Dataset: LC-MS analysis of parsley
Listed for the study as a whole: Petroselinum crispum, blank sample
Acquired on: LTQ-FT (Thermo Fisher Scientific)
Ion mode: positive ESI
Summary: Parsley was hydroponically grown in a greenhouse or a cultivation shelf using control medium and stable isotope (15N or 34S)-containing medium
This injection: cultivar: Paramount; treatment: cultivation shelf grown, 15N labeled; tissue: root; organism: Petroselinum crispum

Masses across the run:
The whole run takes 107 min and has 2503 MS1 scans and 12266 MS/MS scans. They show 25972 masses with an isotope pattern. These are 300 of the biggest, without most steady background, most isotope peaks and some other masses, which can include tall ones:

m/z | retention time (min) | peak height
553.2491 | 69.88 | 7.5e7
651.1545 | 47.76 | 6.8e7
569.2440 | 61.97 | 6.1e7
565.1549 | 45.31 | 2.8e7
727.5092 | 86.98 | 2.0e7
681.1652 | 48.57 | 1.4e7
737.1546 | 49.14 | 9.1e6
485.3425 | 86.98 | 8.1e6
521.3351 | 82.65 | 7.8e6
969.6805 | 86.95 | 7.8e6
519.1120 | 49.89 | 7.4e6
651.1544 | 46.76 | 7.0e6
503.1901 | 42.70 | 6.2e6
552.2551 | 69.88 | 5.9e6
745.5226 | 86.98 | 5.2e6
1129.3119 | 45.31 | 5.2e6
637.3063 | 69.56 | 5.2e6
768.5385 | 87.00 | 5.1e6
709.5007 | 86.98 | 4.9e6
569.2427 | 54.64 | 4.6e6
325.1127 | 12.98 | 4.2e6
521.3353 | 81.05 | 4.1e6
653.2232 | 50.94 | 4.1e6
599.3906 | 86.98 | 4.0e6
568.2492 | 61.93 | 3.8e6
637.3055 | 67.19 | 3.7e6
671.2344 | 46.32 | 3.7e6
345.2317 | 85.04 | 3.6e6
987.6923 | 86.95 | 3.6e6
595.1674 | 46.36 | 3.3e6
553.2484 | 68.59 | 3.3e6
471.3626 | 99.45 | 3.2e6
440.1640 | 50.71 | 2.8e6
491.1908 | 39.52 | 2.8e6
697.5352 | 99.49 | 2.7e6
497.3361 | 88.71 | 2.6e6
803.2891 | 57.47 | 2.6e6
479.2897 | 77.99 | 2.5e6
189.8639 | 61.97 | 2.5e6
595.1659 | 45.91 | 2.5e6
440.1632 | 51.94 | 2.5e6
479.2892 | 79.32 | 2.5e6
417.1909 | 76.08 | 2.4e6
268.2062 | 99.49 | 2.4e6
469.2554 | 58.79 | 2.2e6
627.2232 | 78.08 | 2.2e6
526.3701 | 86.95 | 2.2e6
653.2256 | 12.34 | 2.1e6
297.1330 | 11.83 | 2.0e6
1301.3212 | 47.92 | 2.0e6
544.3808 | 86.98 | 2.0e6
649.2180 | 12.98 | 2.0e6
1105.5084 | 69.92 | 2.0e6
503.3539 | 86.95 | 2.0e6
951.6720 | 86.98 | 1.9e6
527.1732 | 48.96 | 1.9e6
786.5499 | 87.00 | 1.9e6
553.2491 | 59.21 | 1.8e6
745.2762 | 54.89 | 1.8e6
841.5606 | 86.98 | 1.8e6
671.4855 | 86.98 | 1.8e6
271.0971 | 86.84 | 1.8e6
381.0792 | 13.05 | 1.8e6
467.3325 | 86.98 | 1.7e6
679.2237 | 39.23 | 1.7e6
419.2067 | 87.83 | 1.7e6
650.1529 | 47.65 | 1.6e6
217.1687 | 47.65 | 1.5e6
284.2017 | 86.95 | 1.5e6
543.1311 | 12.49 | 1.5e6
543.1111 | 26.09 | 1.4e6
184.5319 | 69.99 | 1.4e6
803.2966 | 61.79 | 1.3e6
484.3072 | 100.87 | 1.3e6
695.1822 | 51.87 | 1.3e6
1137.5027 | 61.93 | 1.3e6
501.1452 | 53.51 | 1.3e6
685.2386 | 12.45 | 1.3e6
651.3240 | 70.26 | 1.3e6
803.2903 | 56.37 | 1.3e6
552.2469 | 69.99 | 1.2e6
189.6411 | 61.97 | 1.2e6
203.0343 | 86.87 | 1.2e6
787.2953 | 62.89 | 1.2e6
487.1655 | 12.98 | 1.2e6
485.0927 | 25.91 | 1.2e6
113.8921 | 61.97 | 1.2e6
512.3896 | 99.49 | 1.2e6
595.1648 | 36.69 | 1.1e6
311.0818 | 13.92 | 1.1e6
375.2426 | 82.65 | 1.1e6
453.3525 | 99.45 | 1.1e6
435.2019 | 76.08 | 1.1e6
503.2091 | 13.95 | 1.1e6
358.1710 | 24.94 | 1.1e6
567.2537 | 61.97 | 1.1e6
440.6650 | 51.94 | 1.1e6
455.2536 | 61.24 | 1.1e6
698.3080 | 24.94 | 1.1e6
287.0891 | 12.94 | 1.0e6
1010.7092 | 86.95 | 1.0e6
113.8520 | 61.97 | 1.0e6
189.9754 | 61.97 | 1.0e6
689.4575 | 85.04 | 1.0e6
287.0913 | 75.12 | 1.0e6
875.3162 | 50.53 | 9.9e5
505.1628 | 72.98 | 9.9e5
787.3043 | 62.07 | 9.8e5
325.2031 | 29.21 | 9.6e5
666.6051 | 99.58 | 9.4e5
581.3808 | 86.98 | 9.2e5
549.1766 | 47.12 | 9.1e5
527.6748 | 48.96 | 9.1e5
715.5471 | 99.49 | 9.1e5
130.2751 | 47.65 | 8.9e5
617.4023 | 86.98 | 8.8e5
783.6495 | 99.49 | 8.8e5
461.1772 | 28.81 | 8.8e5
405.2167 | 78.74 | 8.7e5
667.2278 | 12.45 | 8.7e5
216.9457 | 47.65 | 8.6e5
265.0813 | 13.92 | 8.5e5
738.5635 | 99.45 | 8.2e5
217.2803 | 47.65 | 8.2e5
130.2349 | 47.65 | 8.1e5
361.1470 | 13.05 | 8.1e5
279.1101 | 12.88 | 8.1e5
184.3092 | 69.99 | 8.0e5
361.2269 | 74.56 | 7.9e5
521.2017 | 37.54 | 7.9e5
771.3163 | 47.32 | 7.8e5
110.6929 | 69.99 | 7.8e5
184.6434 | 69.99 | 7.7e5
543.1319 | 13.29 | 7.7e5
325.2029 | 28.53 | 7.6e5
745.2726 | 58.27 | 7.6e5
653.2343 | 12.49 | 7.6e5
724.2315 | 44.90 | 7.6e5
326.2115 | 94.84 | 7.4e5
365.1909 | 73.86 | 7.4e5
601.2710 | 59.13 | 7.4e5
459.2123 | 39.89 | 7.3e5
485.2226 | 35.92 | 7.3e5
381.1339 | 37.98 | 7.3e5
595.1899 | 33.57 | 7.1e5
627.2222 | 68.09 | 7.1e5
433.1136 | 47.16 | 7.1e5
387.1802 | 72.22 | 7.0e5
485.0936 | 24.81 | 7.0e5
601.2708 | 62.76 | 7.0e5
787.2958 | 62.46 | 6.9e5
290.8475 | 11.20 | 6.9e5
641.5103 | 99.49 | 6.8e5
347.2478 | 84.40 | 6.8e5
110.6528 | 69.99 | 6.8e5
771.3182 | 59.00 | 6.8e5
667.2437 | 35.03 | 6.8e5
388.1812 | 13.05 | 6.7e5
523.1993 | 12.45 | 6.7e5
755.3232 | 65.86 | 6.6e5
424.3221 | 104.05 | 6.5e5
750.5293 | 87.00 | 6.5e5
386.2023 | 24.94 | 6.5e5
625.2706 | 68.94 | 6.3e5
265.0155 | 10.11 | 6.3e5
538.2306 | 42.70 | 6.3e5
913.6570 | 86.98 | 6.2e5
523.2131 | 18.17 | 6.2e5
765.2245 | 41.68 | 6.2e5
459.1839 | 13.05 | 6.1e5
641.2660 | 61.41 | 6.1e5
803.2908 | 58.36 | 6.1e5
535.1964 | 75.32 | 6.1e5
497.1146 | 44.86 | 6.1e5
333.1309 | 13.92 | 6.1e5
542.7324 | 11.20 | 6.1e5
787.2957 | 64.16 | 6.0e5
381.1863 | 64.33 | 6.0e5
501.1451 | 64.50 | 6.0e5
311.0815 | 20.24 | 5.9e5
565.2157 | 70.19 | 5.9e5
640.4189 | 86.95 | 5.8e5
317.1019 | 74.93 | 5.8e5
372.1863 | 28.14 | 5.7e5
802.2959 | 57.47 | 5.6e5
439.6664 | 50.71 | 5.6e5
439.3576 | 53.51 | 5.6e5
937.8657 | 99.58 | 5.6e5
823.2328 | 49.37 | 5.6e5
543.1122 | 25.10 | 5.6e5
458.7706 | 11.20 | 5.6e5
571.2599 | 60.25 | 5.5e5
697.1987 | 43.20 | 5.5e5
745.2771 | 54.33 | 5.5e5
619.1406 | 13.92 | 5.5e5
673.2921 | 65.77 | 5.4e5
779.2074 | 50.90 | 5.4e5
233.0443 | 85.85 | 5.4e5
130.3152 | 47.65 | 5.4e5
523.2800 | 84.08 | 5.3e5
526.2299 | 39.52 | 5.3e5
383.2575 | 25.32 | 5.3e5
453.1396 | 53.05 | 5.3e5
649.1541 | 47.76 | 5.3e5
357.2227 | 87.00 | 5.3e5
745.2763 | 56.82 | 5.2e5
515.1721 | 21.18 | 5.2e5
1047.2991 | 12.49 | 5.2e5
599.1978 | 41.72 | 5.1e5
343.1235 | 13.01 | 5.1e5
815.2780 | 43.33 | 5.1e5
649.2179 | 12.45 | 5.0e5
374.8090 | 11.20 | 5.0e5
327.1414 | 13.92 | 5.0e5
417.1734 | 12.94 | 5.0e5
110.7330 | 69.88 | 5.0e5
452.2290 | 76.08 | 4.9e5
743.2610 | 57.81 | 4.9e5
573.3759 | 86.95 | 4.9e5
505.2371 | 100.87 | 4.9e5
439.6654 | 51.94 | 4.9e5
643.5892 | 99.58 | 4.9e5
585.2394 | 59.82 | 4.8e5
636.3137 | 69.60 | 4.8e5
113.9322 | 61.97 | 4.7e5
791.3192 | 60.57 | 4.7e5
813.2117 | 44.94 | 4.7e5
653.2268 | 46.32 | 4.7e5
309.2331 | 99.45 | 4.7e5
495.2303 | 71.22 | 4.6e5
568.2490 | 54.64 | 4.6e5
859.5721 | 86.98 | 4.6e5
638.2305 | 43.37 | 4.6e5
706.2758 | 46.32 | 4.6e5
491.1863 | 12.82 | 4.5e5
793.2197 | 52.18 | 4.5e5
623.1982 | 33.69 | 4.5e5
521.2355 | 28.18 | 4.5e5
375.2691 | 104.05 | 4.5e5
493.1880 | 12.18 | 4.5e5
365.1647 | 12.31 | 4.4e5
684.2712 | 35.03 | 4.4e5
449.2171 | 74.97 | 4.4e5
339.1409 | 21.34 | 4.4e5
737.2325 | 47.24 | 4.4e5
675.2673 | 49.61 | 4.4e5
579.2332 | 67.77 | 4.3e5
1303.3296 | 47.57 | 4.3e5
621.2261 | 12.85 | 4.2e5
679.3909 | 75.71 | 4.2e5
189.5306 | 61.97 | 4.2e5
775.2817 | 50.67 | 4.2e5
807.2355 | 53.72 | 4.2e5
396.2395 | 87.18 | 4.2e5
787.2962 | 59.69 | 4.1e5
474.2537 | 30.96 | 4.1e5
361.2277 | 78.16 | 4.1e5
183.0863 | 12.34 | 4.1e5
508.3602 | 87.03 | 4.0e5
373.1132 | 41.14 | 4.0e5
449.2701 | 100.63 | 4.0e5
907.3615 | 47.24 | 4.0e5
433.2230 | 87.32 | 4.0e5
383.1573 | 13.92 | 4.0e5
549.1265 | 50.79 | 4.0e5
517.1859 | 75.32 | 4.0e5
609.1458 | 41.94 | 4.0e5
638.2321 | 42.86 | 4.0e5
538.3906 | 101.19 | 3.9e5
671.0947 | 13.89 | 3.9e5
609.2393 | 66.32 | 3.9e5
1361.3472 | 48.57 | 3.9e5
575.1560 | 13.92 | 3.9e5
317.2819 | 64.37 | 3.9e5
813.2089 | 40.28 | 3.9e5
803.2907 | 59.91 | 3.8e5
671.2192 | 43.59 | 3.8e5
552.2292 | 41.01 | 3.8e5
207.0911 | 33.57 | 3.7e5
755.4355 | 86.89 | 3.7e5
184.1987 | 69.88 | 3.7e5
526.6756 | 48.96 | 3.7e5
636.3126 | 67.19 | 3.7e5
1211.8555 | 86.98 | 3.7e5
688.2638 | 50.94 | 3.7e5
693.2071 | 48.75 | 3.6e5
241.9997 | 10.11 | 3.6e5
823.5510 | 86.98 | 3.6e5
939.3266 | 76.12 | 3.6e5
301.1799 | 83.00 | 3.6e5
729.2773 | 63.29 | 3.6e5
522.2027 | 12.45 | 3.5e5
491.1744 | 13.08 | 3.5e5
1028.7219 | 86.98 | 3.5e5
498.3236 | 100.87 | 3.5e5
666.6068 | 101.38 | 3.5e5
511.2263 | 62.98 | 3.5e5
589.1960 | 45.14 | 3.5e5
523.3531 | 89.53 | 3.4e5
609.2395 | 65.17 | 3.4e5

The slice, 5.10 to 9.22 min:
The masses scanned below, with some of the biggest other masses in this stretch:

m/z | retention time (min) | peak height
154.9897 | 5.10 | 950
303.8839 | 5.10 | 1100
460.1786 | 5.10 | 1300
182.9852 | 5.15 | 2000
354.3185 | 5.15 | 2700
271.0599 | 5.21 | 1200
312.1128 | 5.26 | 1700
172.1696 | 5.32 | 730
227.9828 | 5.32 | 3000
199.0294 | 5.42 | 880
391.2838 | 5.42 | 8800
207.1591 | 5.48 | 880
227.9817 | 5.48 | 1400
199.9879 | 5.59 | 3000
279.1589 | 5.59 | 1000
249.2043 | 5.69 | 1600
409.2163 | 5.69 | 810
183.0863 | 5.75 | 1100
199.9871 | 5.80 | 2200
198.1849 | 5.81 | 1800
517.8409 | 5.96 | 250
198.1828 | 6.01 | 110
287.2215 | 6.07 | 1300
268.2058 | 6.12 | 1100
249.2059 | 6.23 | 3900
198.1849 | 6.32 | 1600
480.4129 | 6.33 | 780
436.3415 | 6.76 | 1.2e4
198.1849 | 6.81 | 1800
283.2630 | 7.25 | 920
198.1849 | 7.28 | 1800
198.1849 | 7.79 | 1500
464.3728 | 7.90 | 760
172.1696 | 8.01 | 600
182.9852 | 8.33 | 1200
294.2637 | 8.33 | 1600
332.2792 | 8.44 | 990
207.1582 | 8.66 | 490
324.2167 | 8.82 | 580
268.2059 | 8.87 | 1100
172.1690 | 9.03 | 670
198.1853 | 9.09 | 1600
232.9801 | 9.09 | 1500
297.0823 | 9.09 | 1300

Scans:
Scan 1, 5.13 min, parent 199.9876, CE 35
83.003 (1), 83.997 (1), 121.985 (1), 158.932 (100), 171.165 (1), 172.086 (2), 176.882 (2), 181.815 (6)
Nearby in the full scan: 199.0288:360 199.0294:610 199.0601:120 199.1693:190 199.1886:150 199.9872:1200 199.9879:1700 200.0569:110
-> Reads as inorganic or metal-containing ion. (p = 0.65)

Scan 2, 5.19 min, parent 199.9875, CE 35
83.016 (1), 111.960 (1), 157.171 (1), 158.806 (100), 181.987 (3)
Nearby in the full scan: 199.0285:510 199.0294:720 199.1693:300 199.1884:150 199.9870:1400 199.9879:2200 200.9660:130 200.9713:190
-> Reads as inorganic or metal-containing ion. (p = 0.65)

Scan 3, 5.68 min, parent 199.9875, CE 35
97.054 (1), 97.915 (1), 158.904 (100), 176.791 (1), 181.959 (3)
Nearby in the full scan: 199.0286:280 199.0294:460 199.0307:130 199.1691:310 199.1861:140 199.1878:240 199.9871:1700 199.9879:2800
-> Reads as inorganic or metal-containing ion. (p = 0.65)

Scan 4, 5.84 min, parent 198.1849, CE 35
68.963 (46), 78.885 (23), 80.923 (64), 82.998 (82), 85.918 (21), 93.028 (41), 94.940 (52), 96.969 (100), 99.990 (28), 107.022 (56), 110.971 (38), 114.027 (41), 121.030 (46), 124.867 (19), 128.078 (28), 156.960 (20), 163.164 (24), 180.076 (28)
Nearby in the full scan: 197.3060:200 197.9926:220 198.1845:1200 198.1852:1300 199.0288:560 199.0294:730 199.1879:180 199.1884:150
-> Best ion formula, uncertain: C12H24NO+. Much of the strong signal is not assigned to this ion. The spectrum may be mixed.

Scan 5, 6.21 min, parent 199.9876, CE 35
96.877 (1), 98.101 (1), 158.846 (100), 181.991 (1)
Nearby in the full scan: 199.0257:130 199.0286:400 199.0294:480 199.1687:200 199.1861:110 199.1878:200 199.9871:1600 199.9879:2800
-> Reads as inorganic or metal-containing ion. (p = 0.65)

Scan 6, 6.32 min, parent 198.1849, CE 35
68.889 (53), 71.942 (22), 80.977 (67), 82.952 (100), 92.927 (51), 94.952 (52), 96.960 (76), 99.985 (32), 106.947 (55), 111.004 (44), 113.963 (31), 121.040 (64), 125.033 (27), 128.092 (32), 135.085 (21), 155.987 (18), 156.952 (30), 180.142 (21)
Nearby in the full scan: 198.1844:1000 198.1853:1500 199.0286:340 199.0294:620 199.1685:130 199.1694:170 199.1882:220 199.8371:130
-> Best ion formula, uncertain: C12H24NO+. Much of the strong signal is not assigned to this ion.

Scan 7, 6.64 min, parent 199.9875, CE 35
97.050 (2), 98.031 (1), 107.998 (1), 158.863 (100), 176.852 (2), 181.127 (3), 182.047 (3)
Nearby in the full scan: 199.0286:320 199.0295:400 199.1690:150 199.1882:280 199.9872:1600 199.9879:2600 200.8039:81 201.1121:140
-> Reads as inorganic or metal-containing ion. This scan alone may not settle the call. (p = 0.78)

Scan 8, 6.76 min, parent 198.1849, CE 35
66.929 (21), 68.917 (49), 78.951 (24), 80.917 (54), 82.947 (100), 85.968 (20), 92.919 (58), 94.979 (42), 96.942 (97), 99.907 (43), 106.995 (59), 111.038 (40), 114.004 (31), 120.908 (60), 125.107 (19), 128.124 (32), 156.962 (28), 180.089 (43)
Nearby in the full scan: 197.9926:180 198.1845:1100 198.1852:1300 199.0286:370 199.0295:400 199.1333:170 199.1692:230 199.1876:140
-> Best ion formula, uncertain: C12H24NO+. This scan alone may not settle the call. Much of the strong signal is not assigned to this ion. The spectrum may be mixed.

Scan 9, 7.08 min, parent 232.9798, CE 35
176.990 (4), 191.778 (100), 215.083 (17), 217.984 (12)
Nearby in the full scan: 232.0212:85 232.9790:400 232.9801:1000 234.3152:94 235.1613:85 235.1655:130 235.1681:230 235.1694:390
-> Reads as inorganic or metal-containing ion. (p = 0.65)

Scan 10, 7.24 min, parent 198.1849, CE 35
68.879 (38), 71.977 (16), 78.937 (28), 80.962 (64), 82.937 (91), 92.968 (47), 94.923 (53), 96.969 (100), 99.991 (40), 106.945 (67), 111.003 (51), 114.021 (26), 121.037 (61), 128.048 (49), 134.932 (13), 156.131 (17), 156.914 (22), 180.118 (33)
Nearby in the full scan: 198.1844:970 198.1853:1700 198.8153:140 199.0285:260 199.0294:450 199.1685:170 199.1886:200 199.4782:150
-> Best ion formula, uncertain: C12H24NO+. Much of the strong signal is not assigned to this ion.

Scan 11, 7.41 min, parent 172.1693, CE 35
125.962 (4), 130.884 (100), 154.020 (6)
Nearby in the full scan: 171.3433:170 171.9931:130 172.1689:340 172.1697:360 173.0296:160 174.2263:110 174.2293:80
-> Best ion formula, uncertain: C10H22NO+. Much of the strong signal is not assigned to this ion. The spectrum may be mixed.

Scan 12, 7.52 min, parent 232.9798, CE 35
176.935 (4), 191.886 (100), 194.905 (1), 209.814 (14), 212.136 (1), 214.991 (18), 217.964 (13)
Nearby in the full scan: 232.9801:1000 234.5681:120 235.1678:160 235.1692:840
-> Reads as inorganic or metal-containing ion. (p = 0.80)

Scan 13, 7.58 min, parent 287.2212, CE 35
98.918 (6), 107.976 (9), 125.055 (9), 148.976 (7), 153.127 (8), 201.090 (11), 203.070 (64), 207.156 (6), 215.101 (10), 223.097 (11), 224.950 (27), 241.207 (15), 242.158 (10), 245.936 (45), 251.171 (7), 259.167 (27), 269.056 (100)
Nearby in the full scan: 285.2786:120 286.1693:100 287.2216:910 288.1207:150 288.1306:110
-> Best ion formula, uncertain: C16H31O4+. This scan alone may not settle the call. Much of the strong signal is not assigned to this ion.

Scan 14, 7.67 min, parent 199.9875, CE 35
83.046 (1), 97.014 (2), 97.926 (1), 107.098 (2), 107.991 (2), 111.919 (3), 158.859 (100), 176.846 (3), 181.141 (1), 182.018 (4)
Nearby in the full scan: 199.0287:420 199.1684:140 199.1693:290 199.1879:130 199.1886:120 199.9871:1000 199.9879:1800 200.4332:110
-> Reads as inorganic or metal-containing ion. (p = 0.65)

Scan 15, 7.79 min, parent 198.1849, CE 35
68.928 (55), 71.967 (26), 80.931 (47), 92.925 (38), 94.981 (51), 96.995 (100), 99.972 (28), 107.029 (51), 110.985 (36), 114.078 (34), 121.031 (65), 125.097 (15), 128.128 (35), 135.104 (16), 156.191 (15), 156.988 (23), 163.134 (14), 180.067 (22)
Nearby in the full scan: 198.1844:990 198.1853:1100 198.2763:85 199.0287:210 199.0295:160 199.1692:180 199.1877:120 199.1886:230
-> Best ion formula, uncertain: C12H24NO+. This scan alone may not settle the call. Much of the strong signal is not assigned to this ion.

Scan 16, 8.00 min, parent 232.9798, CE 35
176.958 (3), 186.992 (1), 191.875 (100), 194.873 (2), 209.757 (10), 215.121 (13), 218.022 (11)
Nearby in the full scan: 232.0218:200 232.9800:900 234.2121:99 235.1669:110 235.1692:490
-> Reads as inorganic or metal-containing ion. (p = 0.80)

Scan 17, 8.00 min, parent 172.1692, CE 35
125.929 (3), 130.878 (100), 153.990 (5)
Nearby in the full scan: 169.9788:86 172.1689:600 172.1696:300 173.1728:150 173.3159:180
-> Best ion formula, uncertain: C10H22NO+. This scan alone may not settle the call. Much of the strong signal is not assigned to this ion.

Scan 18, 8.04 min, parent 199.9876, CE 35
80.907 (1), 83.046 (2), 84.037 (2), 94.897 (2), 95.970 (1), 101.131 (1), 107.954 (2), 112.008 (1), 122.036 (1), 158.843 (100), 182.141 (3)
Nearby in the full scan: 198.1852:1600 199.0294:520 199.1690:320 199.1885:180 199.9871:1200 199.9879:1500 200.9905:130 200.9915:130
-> Reads as inorganic or metal-containing ion. (p = 0.65)

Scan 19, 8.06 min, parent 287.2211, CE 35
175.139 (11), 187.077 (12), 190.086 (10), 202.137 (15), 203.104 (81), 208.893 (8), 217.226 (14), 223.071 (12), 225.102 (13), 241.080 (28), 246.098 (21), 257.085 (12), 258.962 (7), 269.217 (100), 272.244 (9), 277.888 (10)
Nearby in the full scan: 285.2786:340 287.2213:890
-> Best ion formula, uncertain: C16H31O4+. This scan alone may not settle the call. Much of the strong signal is not assigned to this ion.

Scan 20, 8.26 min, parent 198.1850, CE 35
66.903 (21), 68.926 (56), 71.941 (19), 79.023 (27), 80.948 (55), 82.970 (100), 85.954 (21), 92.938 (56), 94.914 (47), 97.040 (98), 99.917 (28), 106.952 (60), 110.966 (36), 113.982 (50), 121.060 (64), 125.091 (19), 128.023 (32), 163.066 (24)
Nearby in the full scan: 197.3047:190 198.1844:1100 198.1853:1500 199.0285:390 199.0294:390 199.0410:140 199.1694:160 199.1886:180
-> Best ion formula, uncertain: C12H24NO+. Much of the strong signal is not assigned to this ion.

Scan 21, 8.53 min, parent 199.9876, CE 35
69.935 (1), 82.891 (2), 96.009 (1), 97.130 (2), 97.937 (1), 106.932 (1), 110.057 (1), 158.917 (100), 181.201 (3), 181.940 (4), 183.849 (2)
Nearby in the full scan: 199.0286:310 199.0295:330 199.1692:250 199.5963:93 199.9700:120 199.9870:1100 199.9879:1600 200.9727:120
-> Reads as inorganic or metal-containing ion. (p = 0.65)

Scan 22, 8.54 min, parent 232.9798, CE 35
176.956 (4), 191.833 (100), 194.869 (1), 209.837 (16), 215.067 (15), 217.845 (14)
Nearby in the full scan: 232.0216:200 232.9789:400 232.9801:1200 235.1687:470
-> Reads as inorganic or metal-containing ion. (p = 0.65)

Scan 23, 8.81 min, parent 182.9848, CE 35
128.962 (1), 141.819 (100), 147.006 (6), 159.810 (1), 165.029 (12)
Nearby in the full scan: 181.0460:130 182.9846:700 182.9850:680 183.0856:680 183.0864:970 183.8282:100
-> Reads as inorganic or metal-containing ion. This scan alone may not settle the call. (p = 0.78) The spectrum may be mixed.

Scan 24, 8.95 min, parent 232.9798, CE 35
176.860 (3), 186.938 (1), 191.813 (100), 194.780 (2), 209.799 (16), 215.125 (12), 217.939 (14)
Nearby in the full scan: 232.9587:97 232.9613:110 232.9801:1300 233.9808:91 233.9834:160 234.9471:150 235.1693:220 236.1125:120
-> Reads as inorganic or metal-containing ion. (p = 0.65)

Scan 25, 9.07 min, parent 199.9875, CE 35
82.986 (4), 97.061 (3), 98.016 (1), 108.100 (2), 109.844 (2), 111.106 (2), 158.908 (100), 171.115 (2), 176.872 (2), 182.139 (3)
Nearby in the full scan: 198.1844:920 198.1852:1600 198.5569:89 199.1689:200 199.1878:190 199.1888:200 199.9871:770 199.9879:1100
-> Reads as inorganic or metal-containing ion. (p = 0.65) The spectrum may be mixed.

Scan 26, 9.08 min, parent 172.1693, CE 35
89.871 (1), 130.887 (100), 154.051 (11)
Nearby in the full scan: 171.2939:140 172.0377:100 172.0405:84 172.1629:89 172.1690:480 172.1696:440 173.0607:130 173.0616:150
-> Best ion formula, uncertain: C10H22NO+. Much of the strong signal is not assigned to this ion. The spectrum may be mixed.

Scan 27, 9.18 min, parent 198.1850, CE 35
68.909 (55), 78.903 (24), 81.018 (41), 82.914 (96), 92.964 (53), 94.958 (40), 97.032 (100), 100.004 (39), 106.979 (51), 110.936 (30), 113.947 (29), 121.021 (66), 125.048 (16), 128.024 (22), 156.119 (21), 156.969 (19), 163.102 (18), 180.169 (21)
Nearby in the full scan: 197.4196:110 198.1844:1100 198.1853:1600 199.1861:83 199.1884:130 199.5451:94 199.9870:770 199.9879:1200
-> Best ion formula, uncertain: C12H24NO+. Much of the strong signal is not assigned to this ion.

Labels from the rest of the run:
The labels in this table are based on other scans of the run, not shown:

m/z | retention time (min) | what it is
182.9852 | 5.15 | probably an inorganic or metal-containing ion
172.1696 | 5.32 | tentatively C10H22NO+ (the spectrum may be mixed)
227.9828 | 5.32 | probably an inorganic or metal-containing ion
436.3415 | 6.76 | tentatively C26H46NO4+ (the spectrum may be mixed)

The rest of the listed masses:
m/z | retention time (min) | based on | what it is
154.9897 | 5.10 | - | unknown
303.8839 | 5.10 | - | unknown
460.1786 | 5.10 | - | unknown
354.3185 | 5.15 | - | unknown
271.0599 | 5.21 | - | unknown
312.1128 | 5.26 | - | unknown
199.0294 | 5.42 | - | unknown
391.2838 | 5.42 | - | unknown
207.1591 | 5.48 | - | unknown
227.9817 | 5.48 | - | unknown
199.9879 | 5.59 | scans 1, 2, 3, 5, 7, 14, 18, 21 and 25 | probably an inorganic or metal-containing ion
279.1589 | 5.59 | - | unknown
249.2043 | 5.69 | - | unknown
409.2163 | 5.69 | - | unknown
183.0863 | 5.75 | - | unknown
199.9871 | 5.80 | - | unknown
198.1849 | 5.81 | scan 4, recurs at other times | tentatively C12H24NO+ (the spectrum may be mixed) (perhaps background, or a peak's tail)
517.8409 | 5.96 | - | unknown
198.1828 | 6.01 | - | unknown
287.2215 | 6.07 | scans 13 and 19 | tentatively C16H31O4+ (the spectrum may be mixed)
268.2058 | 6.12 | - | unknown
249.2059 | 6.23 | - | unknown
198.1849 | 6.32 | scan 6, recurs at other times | tentatively C12H24NO+ (the spectrum may be mixed) (perhaps background, or a peak's tail)
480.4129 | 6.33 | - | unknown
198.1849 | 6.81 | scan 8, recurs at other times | tentatively C12H24NO+ (the spectrum may be mixed) (perhaps background, or a peak's tail)
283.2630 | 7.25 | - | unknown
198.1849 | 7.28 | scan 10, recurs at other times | tentatively C12H24NO+ (the spectrum may be mixed) (perhaps background, or a peak's tail)
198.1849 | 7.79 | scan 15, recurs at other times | tentatively C12H24NO+ (the spectrum may be mixed) (perhaps background, or a peak's tail)
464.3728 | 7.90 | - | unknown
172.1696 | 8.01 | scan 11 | tentatively C10H22NO+ (the spectrum may be mixed)
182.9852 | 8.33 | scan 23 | probably an inorganic or metal-containing ion
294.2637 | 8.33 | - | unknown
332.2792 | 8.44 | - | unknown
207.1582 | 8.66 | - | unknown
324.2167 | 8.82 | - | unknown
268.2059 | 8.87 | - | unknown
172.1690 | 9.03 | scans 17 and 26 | tentatively C10H22NO+ (the spectrum may be mixed)
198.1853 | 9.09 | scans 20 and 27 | tentatively C12H24NO+ (the spectrum may be mixed)
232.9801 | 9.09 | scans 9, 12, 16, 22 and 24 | probably an inorganic or metal-containing ion
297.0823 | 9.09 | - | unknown